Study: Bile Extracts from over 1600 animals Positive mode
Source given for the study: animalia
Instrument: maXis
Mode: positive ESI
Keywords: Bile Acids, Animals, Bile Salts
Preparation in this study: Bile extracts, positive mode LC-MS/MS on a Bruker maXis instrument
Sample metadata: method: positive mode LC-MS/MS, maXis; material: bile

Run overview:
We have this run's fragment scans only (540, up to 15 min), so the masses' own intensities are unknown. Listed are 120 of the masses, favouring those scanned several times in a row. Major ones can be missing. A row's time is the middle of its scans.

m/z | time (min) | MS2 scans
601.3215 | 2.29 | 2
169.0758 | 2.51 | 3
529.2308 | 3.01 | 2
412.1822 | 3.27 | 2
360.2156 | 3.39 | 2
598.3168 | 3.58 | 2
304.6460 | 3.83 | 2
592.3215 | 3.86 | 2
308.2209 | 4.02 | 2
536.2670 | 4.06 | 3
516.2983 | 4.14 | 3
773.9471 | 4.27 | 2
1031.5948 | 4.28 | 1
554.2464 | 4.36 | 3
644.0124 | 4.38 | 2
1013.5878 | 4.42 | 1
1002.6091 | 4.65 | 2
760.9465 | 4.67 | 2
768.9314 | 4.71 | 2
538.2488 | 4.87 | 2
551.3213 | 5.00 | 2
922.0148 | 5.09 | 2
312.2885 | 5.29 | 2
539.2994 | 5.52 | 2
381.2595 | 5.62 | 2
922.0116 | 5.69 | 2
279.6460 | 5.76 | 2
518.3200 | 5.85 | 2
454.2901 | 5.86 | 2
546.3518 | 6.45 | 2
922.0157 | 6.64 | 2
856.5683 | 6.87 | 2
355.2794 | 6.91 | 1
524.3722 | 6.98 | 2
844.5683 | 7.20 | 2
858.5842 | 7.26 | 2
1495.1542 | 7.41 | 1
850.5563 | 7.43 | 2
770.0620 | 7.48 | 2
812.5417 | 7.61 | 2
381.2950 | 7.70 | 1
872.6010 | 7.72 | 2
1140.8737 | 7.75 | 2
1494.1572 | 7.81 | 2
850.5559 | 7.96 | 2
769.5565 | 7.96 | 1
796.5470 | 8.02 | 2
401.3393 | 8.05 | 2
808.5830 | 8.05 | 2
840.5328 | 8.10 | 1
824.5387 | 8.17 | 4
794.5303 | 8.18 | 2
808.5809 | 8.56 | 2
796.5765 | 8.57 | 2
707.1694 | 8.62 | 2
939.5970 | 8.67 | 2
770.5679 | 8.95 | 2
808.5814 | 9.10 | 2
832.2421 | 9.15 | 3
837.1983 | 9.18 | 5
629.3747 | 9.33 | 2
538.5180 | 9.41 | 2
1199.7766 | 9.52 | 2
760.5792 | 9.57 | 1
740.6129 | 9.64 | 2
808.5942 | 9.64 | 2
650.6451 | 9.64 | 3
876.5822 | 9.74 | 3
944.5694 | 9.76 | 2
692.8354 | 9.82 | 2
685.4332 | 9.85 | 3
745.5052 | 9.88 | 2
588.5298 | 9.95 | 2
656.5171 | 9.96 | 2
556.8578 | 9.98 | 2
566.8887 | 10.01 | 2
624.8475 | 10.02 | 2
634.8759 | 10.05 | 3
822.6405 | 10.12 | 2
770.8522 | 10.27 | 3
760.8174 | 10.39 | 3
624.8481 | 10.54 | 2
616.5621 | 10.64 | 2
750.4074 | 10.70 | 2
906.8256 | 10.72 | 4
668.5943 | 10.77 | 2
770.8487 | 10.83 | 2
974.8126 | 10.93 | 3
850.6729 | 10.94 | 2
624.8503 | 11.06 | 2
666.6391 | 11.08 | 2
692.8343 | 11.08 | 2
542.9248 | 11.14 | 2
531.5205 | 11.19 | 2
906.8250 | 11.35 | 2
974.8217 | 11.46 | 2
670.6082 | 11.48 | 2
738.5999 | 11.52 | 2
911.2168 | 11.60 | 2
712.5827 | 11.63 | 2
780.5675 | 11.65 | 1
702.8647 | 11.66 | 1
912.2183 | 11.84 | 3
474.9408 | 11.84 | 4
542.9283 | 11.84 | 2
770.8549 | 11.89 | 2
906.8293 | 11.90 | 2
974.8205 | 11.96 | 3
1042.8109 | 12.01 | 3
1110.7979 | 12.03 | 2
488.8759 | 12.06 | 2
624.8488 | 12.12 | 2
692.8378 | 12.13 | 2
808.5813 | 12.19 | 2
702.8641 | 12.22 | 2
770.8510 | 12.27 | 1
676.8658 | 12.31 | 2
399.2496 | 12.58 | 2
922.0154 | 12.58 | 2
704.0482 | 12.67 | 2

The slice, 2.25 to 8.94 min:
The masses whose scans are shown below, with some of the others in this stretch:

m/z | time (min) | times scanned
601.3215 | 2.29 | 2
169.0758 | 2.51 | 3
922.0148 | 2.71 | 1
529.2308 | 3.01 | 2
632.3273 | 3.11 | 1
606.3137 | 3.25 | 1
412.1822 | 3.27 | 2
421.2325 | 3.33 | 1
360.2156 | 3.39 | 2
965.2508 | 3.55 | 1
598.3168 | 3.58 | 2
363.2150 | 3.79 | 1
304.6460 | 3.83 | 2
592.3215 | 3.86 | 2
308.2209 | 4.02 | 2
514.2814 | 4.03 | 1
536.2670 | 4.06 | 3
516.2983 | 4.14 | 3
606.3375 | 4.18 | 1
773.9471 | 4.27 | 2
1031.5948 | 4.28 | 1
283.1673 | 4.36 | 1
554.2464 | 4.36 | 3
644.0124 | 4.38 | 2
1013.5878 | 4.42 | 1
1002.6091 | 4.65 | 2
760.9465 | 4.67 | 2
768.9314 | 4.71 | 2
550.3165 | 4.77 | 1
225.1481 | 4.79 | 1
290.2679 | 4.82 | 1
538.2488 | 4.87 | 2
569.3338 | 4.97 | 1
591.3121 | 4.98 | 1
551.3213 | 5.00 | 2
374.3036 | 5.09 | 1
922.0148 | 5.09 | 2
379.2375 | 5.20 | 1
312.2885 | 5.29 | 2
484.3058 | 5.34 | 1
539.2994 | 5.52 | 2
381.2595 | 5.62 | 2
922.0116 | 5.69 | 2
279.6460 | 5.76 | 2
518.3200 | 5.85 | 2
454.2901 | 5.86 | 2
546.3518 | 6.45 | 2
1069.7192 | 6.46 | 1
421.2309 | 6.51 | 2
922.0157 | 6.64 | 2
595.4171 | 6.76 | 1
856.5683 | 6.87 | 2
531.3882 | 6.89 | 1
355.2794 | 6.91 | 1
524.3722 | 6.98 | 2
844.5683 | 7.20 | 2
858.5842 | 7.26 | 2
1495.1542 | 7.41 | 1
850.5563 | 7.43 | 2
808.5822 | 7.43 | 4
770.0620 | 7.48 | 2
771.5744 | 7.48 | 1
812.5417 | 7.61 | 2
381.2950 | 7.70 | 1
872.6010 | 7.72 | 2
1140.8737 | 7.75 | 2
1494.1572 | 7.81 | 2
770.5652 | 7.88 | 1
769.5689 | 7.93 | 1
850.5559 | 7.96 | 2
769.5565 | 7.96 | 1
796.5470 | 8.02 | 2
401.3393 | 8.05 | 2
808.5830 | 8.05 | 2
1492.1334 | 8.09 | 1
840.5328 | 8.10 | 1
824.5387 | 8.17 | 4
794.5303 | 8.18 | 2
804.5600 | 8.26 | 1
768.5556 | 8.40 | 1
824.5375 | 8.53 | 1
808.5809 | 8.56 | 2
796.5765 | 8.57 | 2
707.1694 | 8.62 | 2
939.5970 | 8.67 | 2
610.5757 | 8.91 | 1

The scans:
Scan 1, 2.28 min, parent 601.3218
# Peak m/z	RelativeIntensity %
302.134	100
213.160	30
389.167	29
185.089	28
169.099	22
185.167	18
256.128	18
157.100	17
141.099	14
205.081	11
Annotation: Ion C26H45N6O10+, likely [M+H]+ of C26H44N6O10; structure open. Confidence 0.88.
Peaks:
- 157.100 C12H13+
- 169.099 C13H13+
- 213.160 C11H21N2O2+
- 256.128 C11H18N3O4+
- 302.134 C12H20N3O6+
- 389.167 C15H25N4O8+

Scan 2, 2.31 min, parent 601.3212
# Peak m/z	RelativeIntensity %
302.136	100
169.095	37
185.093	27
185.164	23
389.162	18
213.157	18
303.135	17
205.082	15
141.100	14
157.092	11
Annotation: Ion C26H45N6O10+, likely [M+H]+ of C26H44N6O10; structure open. Confidence 0.88. Class: Polypeptides.
Peaks:
- 185.093 C8H13N2O3+
- 185.164 C10H21N2O+
- 389.162 C10H25N6O10+

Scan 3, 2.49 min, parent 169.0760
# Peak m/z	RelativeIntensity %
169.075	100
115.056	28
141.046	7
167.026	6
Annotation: Composition C11H9N2+; not identified further. A better scan would help confirm this.

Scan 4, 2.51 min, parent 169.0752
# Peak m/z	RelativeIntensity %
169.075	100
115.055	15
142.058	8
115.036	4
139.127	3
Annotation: Tentatively Carboline, c1ccc2c(c1)[nH]c1ncccc12 (C11H8N2, [M+H]+). Confidence 0.52.
Structure candidates for C11H8N2 [M+H]+, most likely first:
- Carboline, c1ccc2c(c1)[nH]c1ncccc12 (0.52)
- Norharman, c1ccc2c(c1)[nH]c1cnccc12 (0.22)
- other (0.26)
Peaks:
- 115.055 C9H7+
- 169.075 C11H9N2+ (precursor)

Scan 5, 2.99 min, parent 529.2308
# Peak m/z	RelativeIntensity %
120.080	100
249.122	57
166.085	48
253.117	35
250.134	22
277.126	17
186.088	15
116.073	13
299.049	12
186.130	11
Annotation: No formula scored well. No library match.

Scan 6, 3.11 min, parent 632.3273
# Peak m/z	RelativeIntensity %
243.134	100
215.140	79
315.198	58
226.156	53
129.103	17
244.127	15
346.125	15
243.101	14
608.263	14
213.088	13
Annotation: Low-mass fragments fit 129.103 C6H13N2O+. No formula scored well. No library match.

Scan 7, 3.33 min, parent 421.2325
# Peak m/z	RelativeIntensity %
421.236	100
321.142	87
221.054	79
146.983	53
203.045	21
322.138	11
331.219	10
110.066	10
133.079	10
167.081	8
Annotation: No formula scored well. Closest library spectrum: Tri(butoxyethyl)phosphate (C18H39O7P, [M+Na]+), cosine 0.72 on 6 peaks; too weak to name it.

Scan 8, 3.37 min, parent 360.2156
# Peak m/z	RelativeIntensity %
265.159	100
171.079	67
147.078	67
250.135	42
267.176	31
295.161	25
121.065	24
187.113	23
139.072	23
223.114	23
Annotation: No formula scored well. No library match.

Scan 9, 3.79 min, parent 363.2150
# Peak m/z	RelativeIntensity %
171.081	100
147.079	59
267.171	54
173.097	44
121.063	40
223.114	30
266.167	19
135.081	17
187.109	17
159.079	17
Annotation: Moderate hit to 20beta-Dihydroprednisolone, CC12C=CC(=O)C=C1CCC1C2C(O)CC2(C)C1CCC2(O)C(O)CO; C21H30O5 as [M+H]+. The formula is firmer than the structure.
Peaks:
- 135.081 C9H11O+
- 147.079 C10H11O+
- 159.079 C11H11O+
- 171.081 C12H11O+
- 267.171 C19H23O+

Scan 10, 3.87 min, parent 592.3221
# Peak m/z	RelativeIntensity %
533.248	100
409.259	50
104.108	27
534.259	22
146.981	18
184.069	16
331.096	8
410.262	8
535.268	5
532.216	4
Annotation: Tentatively the lipid LPC 18:1;O3 (C26H52NO10P, [M+Na]+). This ion alone may not settle the call. Confidence 0.52.
Peaks:
- 104.108 C5H14NO+
- 146.981 C2H5NaO4P+
- 533.248 C23H43NaO10P+

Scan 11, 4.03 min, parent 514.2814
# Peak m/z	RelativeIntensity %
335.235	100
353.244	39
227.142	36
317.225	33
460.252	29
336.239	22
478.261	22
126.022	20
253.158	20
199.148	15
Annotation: Likely 7-oxo-taurodeoxycholate, CC(CCC(=O)NCCS(=O)(=O)O)C1CCC2C3C(=O)CC4CC(O)CCC4(C)C3CC(O)C12C (C26H43NO7S, [M+H]+). Confidence 0.70.
Structure candidates for C26H43NO7S [M+H]+, most likely first:
- 7-oxo-taurodeoxycholate, CC(CCC(=O)NCCS(=O)(=O)O)C1CCC2C3C(=O)CC4CC(O)CCC4(C)C3CC(O)C12C (0.70)
- other (0.30)
Peaks:
- 126.022 C2H8NO3S+
- 199.148 C15H19+
- 227.142 C16H19O+
- 253.158 C18H21O+
- 317.225 C24H29+
- 335.235 C24H31O+
- 353.244 C24H33O2+
- 460.252 C26H38NO4S+
- 478.261 C26H40NO5S+

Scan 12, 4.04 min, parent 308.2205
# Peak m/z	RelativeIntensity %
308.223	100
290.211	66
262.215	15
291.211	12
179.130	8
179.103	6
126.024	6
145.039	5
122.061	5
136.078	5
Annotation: Ion C18H30NO3+, likely [M+H]+ of C18H29NO3; structure open. A better scan would help confirm this. Confidence 0.90.
Peaks:
- 122.061 C7H8NO+
- 262.215 C17H28NO+
- 290.211 C18H28NO2+
- 308.223 C18H30NO3+ (precursor)

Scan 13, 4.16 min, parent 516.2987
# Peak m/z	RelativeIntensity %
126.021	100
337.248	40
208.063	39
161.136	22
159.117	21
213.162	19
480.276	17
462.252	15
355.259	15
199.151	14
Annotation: [M+H]+ of C26H45NO7S; a weak lead is taurohyocholic acid, CC(CCC(=O)NCCS(=O)(=O)O)C1CCC2C3C(O)C(O)C4CC(O)CCC4(C)C3CCC12C or something close to it. Confidence 0.60.
Structure candidates for C26H45NO7S [M+H]+, most likely first:
- taurohyocholic acid, CC(CCC(=O)NCCS(=O)(=O)O)C1CCC2C3C(O)C(O)C4CC(O)CCC4(C)C3CCC12C (0.26)
- CC(CCC(=O)NCCS(=O)(=O)O)C1CCC2C3(O)CCC4CC(O)CCC4(C)C3CC(O)C12C (0.06)
- other (0.68)
Peaks:
- 126.021 C2H8NO3S+
- 159.117 C12H15+
- 161.136 C9H21S+
- 199.151 C12H23S+
- 208.063 C7H14NO4S+
- 213.162 C16H21+
- 462.252 C22H40NO7S+
- 480.276 C26H42NO5S+

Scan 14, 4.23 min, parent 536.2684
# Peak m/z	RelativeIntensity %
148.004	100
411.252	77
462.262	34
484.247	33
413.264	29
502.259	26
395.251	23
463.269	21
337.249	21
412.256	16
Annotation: Comes out with scan 11, and the two masses fit one molecule, C26H43NO7S, as [M+H]+ there and [M+Na]+ here. So this ion is probably C26H43NNaO7S+.
Structure candidates for C26H43NO7S [M+Na]+, most likely first:
- 7-oxo-taurodeoxycholate, CC(CCC(=O)NCCS(=O)(=O)O)C1CCC2C3C(=O)CC4CC(O)CCC4(C)C3CC(O)C12C (0.10)
- CC(CCC(=O)NCCS(=O)(=O)O)C1CCC2C3C(O)C(O)C4CC(=O)CCC4(C)C3CCC12C (in silico) (0.03)
- other (0.87)
Peaks:
- 413.264 C24H38NaO4+
- 462.262 C24H41NNaO4S+

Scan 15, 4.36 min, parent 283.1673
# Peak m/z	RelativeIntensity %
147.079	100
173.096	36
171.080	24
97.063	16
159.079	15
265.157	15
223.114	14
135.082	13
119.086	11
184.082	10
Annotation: Composition C19H23O2+; not identified further. Confidence 0.99.
Structure candidates, most likely first:
- CC12C=CC(=O)C=C1CCC1C2C(O)CC2(C)C(=O)CCC12 as [M+H-H2O]+ (0.25)
- CC12C=CC(=O)C=C1CCC1C2=CCC2(C)C(=O)CCC12 as [M+H]+ (0.17)
- COc1ccc2c(c1)CCC1(O)C2CCC2(C)C(=O)CCC21 as [M+H-H2O]+ (0.03)
- other (0.55)
Peaks:
- 119.086 C9H11+
- 147.079 C10H11O+
- 159.079 C11H11O+
- 171.080 C12H11O+
- 173.096 C12H13O+
- 265.157 C19H21O+

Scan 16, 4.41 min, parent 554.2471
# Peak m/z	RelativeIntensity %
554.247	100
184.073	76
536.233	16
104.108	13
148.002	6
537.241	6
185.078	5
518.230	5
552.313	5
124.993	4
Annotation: Tentative formulas, best first: C25H42NNaO9P+ 0.30. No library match.

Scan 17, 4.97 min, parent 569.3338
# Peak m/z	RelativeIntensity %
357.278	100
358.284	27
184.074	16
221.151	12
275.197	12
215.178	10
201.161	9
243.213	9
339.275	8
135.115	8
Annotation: Likely CC(CCC(=O)O)C1CCC2C3C(O)CC4CC(OC5OC(C(=O)O)C(O)C(O)C5O)CCC4(C)C3CCC12C or a close isomer (C30H48O10, [M+H]+). Confidence 0.82.
Peaks:
- 201.161 C15H21+
- 215.178 C16H23+
- 221.151 C14H21O2+
- 357.278 C24H37O2+

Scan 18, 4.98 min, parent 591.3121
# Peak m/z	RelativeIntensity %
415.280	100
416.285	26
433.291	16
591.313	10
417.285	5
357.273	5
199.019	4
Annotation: Comes out with scan 17, and the two masses fit one molecule, C30H48O10, as [M+H]+ there and [M+Na]+ here. Going by this scan only: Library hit: C(CC(=O)O)C(C)C1CCC2C3CCC4CC(OC5OC(C(=O)O)C(O)C(O)C5O)CCC4(C)C3CC(O)C12C; C30H48O10; [M+Na]+. Isomers are not excluded.
Peaks:
- 199.019 C6H8NaO6+
- 357.273 C22H38NaO2+
- 415.280 C24H40NaO4+
- 591.313 C30H48NaO10+ (precursor)

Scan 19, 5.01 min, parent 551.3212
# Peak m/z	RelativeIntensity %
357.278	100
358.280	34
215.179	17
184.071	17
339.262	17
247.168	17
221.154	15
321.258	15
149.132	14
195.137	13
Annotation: Appears at about the same time as scan 17, and the two masses fit one molecule, C30H48O10, as [M+H]+ there and [M+H-H2O]+ here. So this ion is probably C30H47O9+.
Peaks:
- 149.132 C11H17+
- 195.137 C12H19O2+
- 215.179 C16H23+
- 221.154 C14H21O2+
- 247.168 C16H23O2+
- 321.258 C24H33+
- 357.278 C24H37O2+

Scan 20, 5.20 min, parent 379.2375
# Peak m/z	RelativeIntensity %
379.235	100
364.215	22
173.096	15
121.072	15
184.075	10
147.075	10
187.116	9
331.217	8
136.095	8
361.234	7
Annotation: Low-mass fragments fit 147.075 C5H11N2O3+, 136.095 C5H14NO3+. No formula scored well. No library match.

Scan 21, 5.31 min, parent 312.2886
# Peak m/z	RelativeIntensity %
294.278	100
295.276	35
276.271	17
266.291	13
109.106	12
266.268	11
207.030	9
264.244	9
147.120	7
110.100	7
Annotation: Ion C19H38NO2+, likely [M+H]+ of C19H37NO2; structure open. Confidence 0.73.
Peaks:
- 294.278 C19H36NO+

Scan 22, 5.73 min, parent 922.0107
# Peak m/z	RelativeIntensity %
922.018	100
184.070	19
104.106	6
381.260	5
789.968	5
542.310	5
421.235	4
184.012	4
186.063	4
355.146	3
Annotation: Precursor loses C5H8O4 to 789.968. Low-mass fragments fit 104.106 C5H14NO+. No formula scored well. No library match.

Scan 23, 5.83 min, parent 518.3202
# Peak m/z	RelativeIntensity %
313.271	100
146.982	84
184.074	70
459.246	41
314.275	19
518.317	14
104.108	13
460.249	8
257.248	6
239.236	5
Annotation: Tentatively the lipid LPC 16:0 (C24H50NO7P, [M+Na]+). Confidence 0.58.
Peaks:
- 104.108 C5H14NO+
- 146.982 C2H5NaO4P+
- 239.236 C16H31O+
- 257.248 C16H33O2+
- 313.271 C19H37O3+
- 459.246 C21H41NaO7P+
- 518.317 C24H50NNaO7P+ (precursor)

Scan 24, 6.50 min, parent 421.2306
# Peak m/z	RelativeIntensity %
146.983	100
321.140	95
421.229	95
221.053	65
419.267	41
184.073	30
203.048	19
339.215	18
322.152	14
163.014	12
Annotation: Likely Tri(butoxyethyl)phosphate, CCCCOCCOP(=O)(OCCOCCCC)OCCOCCCC or a close isomer (C18H39O7P, [M+Na]+). Confidence 0.84. Class: Organic phosphoric acids and derivatives.
Structure candidates for C18H39O7P [M+Na]+, most likely first:
- Tri(butoxyethyl)phosphate, CCCCOCCOP(=O)(OCCOCCCC)OCCOCCCC (0.49)
- tris[2-(2-methylpropoxy)ethyl] phosphate, CC(C)COCCOP(=O)(OCCOCC(C)C)OCCOCC(C)C (0.12)
- tris[2-[(2-methylpropan-2-yl)oxy]ethyl] phosphate, CC(C)(C)OCCOP(=O)(OCCOC(C)(C)C)OCCOC(C)(C)C (0.07)
- other (0.32)
Peaks:
- 221.053 C6H15NaO5P+
- 421.229 C18H39NaO7P+ (precursor)

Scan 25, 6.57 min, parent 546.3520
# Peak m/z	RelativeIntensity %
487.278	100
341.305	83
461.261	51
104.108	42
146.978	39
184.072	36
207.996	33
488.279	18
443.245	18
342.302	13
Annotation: Likely the lipid LPC 18:0 (C26H54NO7P, [M+Na]+). Confidence 0.88.
Peaks:
- 104.108 C5H14NO+
- 207.996 C3H8NNaO6P+
- 341.305 C21H41O3+
- 342.302 C20H40NO3+
- 461.261 C21H43NaO7P+
- 487.278 C23H45NaO7P+

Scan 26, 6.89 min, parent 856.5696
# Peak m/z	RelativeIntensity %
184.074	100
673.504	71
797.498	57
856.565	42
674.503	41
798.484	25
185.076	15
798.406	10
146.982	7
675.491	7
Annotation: Ion formula probably C44H84NNaO11P+. Confidence 0.59.
Peaks:
- 146.982 C2H5NaO4P+
- 797.498 C41H75NaO11P+
- 798.484 C40H74NNaO11P+
- 856.565 C44H84NNaO11P+ (precursor)

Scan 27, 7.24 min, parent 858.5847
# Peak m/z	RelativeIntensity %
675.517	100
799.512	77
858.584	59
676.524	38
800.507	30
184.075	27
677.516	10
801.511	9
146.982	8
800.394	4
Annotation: Ion C46H85NO11P+, likely [M+H]+ of C46H84NO11P; structure open. A better scan would help confirm this. Confidence 0.71.
Peaks:
- 675.517 C41H71O7+
- 799.512 C43H76O11P+
- 800.507 C42H75NO11P+
- 858.584 C46H85NO11P+ (precursor)

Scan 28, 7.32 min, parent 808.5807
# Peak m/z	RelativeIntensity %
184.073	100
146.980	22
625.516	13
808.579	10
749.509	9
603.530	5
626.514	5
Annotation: Likely the lipid PC 38:5 (C46H82NO8P, [M+H]+). A better scan would help confirm this. Confidence 0.70.
Peaks:
- 749.509 C43H74O8P+
- 808.579 C46H83NO8P+ (precursor)

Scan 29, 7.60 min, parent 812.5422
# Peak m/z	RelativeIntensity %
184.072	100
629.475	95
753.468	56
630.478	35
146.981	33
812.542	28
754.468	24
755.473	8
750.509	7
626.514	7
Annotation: Ion formula probably C42H80NNaO10P+. Confidence 0.62.
Peaks:
- 146.981 C2H5NaO4P+
- 753.468 C39H71NaO10P+
- 812.542 C42H80NNaO10P+ (precursor)

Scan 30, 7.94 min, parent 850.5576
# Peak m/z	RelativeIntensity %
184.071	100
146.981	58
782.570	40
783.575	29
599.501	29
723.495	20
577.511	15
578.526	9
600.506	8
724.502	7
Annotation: Tentatively the lipid PS 41:6 (C47H80NO10P, [M+H]+). A better scan would help confirm this. Confidence 0.69.
Peaks:
- 599.501 C39H67O4+
- 723.495 C41H72O8P+

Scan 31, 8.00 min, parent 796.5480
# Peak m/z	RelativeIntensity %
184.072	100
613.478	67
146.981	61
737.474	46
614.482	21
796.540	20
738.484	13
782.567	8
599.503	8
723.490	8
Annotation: Ion formula probably C42H80NNaO9P+. Confidence 0.64.
Peaks:
- 146.981 C2H5NaO4P+
- 737.474 C39H71NaO9P+
- 796.540 C42H80NNaO9P+ (precursor)

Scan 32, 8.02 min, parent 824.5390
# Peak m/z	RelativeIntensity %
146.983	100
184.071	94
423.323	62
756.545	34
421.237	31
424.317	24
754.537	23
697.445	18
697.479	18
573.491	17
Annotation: Ion formula probably C45H79NO10P+. Confidence 0.66.
Peaks:
- 146.983 C4H4O4P+
- 697.445 C38H66O9P+
- 697.479 C39H70O8P+
- 754.537 C42H77NO8P+

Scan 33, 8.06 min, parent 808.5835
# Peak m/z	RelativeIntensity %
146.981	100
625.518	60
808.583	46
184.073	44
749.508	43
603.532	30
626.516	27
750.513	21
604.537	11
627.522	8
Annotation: Composition C44H84NNaO8P+; not identified further. Confidence 0.95.
Peaks:
- 146.981 C2H5NaO4P+
- 749.508 C41H75NaO8P+
- 808.583 C44H84NNaO8P+ (precursor)

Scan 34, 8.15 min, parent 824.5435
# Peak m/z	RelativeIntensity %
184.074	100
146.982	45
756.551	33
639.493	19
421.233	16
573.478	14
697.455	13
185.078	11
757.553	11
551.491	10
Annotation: Ion formula probably C45H79NO10P+. Confidence 0.52.
Peaks:
- 697.455 C42H66O6P+

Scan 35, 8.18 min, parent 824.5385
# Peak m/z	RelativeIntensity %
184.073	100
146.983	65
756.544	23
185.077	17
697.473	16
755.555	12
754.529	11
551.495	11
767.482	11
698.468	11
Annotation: Ion formula probably C45H79NO10P+. Confidence 0.76.
Peaks:
- 146.983 C4H4O4P+
- 698.468 C38H69NO8P+
- 767.482 C42H72O10P+

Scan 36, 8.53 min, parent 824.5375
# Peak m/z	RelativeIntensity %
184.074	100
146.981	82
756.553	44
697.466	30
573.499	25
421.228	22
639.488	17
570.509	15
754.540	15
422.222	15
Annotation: Ion formula probably C45H79NO10P+. Confidence 0.56.
Peaks:
- 570.509 C34H68NO5+
- 639.488 C41H68O3P+

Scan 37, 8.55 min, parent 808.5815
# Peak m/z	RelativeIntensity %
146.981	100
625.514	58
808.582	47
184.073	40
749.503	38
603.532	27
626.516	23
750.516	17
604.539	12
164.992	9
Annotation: Composition C44H84NNaO8P+; not identified further. Confidence 0.95. Class: Glycerophospholipids.
Peaks:
- 146.981 C2H5NaO4P+
- 164.992 C2H7NaO5P+
- 749.503 C41H75NaO8P+
- 808.582 C44H84NNaO8P+ (precursor)

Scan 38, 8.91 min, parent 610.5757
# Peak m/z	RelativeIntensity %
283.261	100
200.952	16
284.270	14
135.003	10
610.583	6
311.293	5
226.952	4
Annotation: Ion formula probably C38H76NO4+. Confidence 0.82.
Structure candidates for C38H76NO4 [M]+, most likely first:
- bis(2-hexadecanoyloxyethyl)-dimethylazanium, CCCCCCCCCCCCCCCC(=O)OCC[N+](C)(C)CCOC(=O)CCCCCCCCCCCCCCC (0.36)
- other (0.64)
Peaks:
- 283.261 C18H35O2+
- 311.293 C20H39O2+

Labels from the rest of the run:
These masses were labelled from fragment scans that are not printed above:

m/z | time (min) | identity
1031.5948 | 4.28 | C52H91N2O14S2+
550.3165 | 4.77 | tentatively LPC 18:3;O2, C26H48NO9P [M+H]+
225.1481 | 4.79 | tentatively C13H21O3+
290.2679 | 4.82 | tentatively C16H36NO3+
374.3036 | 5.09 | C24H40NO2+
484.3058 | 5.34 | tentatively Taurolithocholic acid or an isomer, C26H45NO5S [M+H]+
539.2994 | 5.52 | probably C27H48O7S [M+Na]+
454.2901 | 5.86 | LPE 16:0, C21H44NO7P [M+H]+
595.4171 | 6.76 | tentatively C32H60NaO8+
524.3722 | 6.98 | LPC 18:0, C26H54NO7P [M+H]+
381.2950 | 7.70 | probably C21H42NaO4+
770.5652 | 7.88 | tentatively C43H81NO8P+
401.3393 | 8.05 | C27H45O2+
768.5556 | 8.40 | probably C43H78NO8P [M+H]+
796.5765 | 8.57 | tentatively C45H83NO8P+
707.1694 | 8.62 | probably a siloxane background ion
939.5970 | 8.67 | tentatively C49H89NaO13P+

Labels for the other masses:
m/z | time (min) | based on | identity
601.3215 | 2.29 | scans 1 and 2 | probably C26H44N6O10 [M+H]+
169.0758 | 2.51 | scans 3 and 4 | tentatively Carboline, C11H8N2 [M+H]+
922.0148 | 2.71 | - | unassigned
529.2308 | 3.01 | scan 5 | unassigned
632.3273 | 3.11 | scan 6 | unassigned
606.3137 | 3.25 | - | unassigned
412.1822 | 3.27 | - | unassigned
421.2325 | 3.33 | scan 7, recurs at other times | unassigned (perhaps background, or a peak's tail)
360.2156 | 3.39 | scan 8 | unassigned
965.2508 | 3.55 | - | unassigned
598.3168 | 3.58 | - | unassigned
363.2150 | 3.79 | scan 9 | tentatively 20beta-Dihydroprednisolone or an isomer, C21H30O5 [M+H]+
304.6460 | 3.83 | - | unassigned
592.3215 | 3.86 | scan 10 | tentatively LPC 18:1;O3, C26H52NO10P [M+Na]+
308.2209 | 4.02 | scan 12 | probably C18H29NO3 [M+H]+
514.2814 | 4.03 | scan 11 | likely 7-oxo-taurodeoxycholate, C26H43NO7S [M+H]+
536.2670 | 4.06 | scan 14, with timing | probably [M+Na]+ of the molecule that gives 514.2814 (likely 7-oxo-taurodeoxycholate)
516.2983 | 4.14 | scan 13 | tentatively taurohyocholic acid or an isomer, C26H45NO7S [M+H]+
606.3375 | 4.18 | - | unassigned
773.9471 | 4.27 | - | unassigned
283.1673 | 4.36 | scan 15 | C19H23O2+
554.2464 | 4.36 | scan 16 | unassigned
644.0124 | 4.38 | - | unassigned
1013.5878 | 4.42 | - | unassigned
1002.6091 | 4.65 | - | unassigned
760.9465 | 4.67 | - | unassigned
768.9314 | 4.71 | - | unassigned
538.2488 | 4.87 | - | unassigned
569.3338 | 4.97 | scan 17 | likely CC(CCC(=O)O)C1CCC2C3C(O)CC4CC(OC5OC(C(=O)O)C(O)C(O)C5O)CCC4(C)C3CCC12C or an isomer, C30H48O10 [M+H]+
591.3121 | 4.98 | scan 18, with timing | putatively CC(CCC(=O)O)C1CCC2C3CCC4CC(OC5OC(C(=O)O)C(O)C(O)C5O)CCC4(C)C3CC(O)C12C or an isomer, C30H48O10 [M+Na]+, though it may just be [M+Na]+ of the molecule that gives 569.3338 (C30H48O10)
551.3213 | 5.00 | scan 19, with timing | probably [M+H-H2O]+ of the molecule that gives 569.3338 (C30H48O10)
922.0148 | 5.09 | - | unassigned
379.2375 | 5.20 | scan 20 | unassigned
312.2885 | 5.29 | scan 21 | probably C19H37NO2 [M+H]+
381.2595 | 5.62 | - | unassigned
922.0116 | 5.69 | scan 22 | unassigned
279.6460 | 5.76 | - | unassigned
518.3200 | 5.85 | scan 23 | tentatively LPC 16:0, C24H50NO7P [M+Na]+
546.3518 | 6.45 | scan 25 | likely LPC 18:0, C26H54NO7P [M+Na]+
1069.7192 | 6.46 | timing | probably [2M+Na]+ of the molecule that gives 546.3518 (likely LPC 18:0)
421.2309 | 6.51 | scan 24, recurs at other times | likely Tri(butoxyethyl)phosphate or an isomer, C18H39O7P [M+Na]+, usually a lab contaminant (perhaps background, or a peak's tail)
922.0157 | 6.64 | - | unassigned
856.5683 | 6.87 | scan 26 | tentatively C44H84NNaO11P+
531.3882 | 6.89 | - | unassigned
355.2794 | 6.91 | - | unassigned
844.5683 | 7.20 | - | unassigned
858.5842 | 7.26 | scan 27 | probably C46H84NO11P [M+H]+
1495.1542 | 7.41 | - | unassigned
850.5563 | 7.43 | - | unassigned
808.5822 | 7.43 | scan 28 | likely PC 38:5, C46H82NO8P [M+H]+
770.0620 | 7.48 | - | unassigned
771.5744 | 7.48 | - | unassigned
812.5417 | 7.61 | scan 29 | tentatively C42H80NNaO10P+
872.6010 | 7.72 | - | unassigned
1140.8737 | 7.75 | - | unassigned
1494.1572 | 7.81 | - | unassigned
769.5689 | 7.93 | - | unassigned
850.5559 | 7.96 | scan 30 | tentatively PS 41:6, C47H80NO10P [M+H]+
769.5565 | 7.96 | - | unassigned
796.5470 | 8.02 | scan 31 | tentatively C42H80NNaO9P+
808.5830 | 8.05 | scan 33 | C44H84NNaO8P+
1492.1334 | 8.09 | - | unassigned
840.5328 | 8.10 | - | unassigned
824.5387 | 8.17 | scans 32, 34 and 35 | tentatively C45H79NO10P+
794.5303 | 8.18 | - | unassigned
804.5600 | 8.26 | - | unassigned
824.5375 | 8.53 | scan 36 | tentatively C45H79NO10P+
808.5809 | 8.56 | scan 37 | C44H84NNaO8P+
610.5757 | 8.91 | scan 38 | tentatively C38H76NO4+

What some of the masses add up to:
- At 4.03 min, 2 masses probably come from one molecule, likely 7-oxo-taurodeoxycholate (C26H43NO7S): 514.2814 [M+H]+ and 536.2670 [M+Na]+.
- At 4.97 min, 2 masses probably come from one molecule, likely CC(CCC(=O)O)C1CCC2C3C(O)CC4CC(OC5OC(C(=O)O)C(O)C(O)C5O)CCC4(C)C3CCC12C or an isomer (C30H48O10): 569.3338 [M+H]+ and 551.3213 [M+H-H2O]+.
- At 6.45 min, 2 masses probably come from one molecule, likely LPC 18:0 (C26H54NO7P): 546.3518 [M+Na]+ and 1069.7192 [2M+Na]+.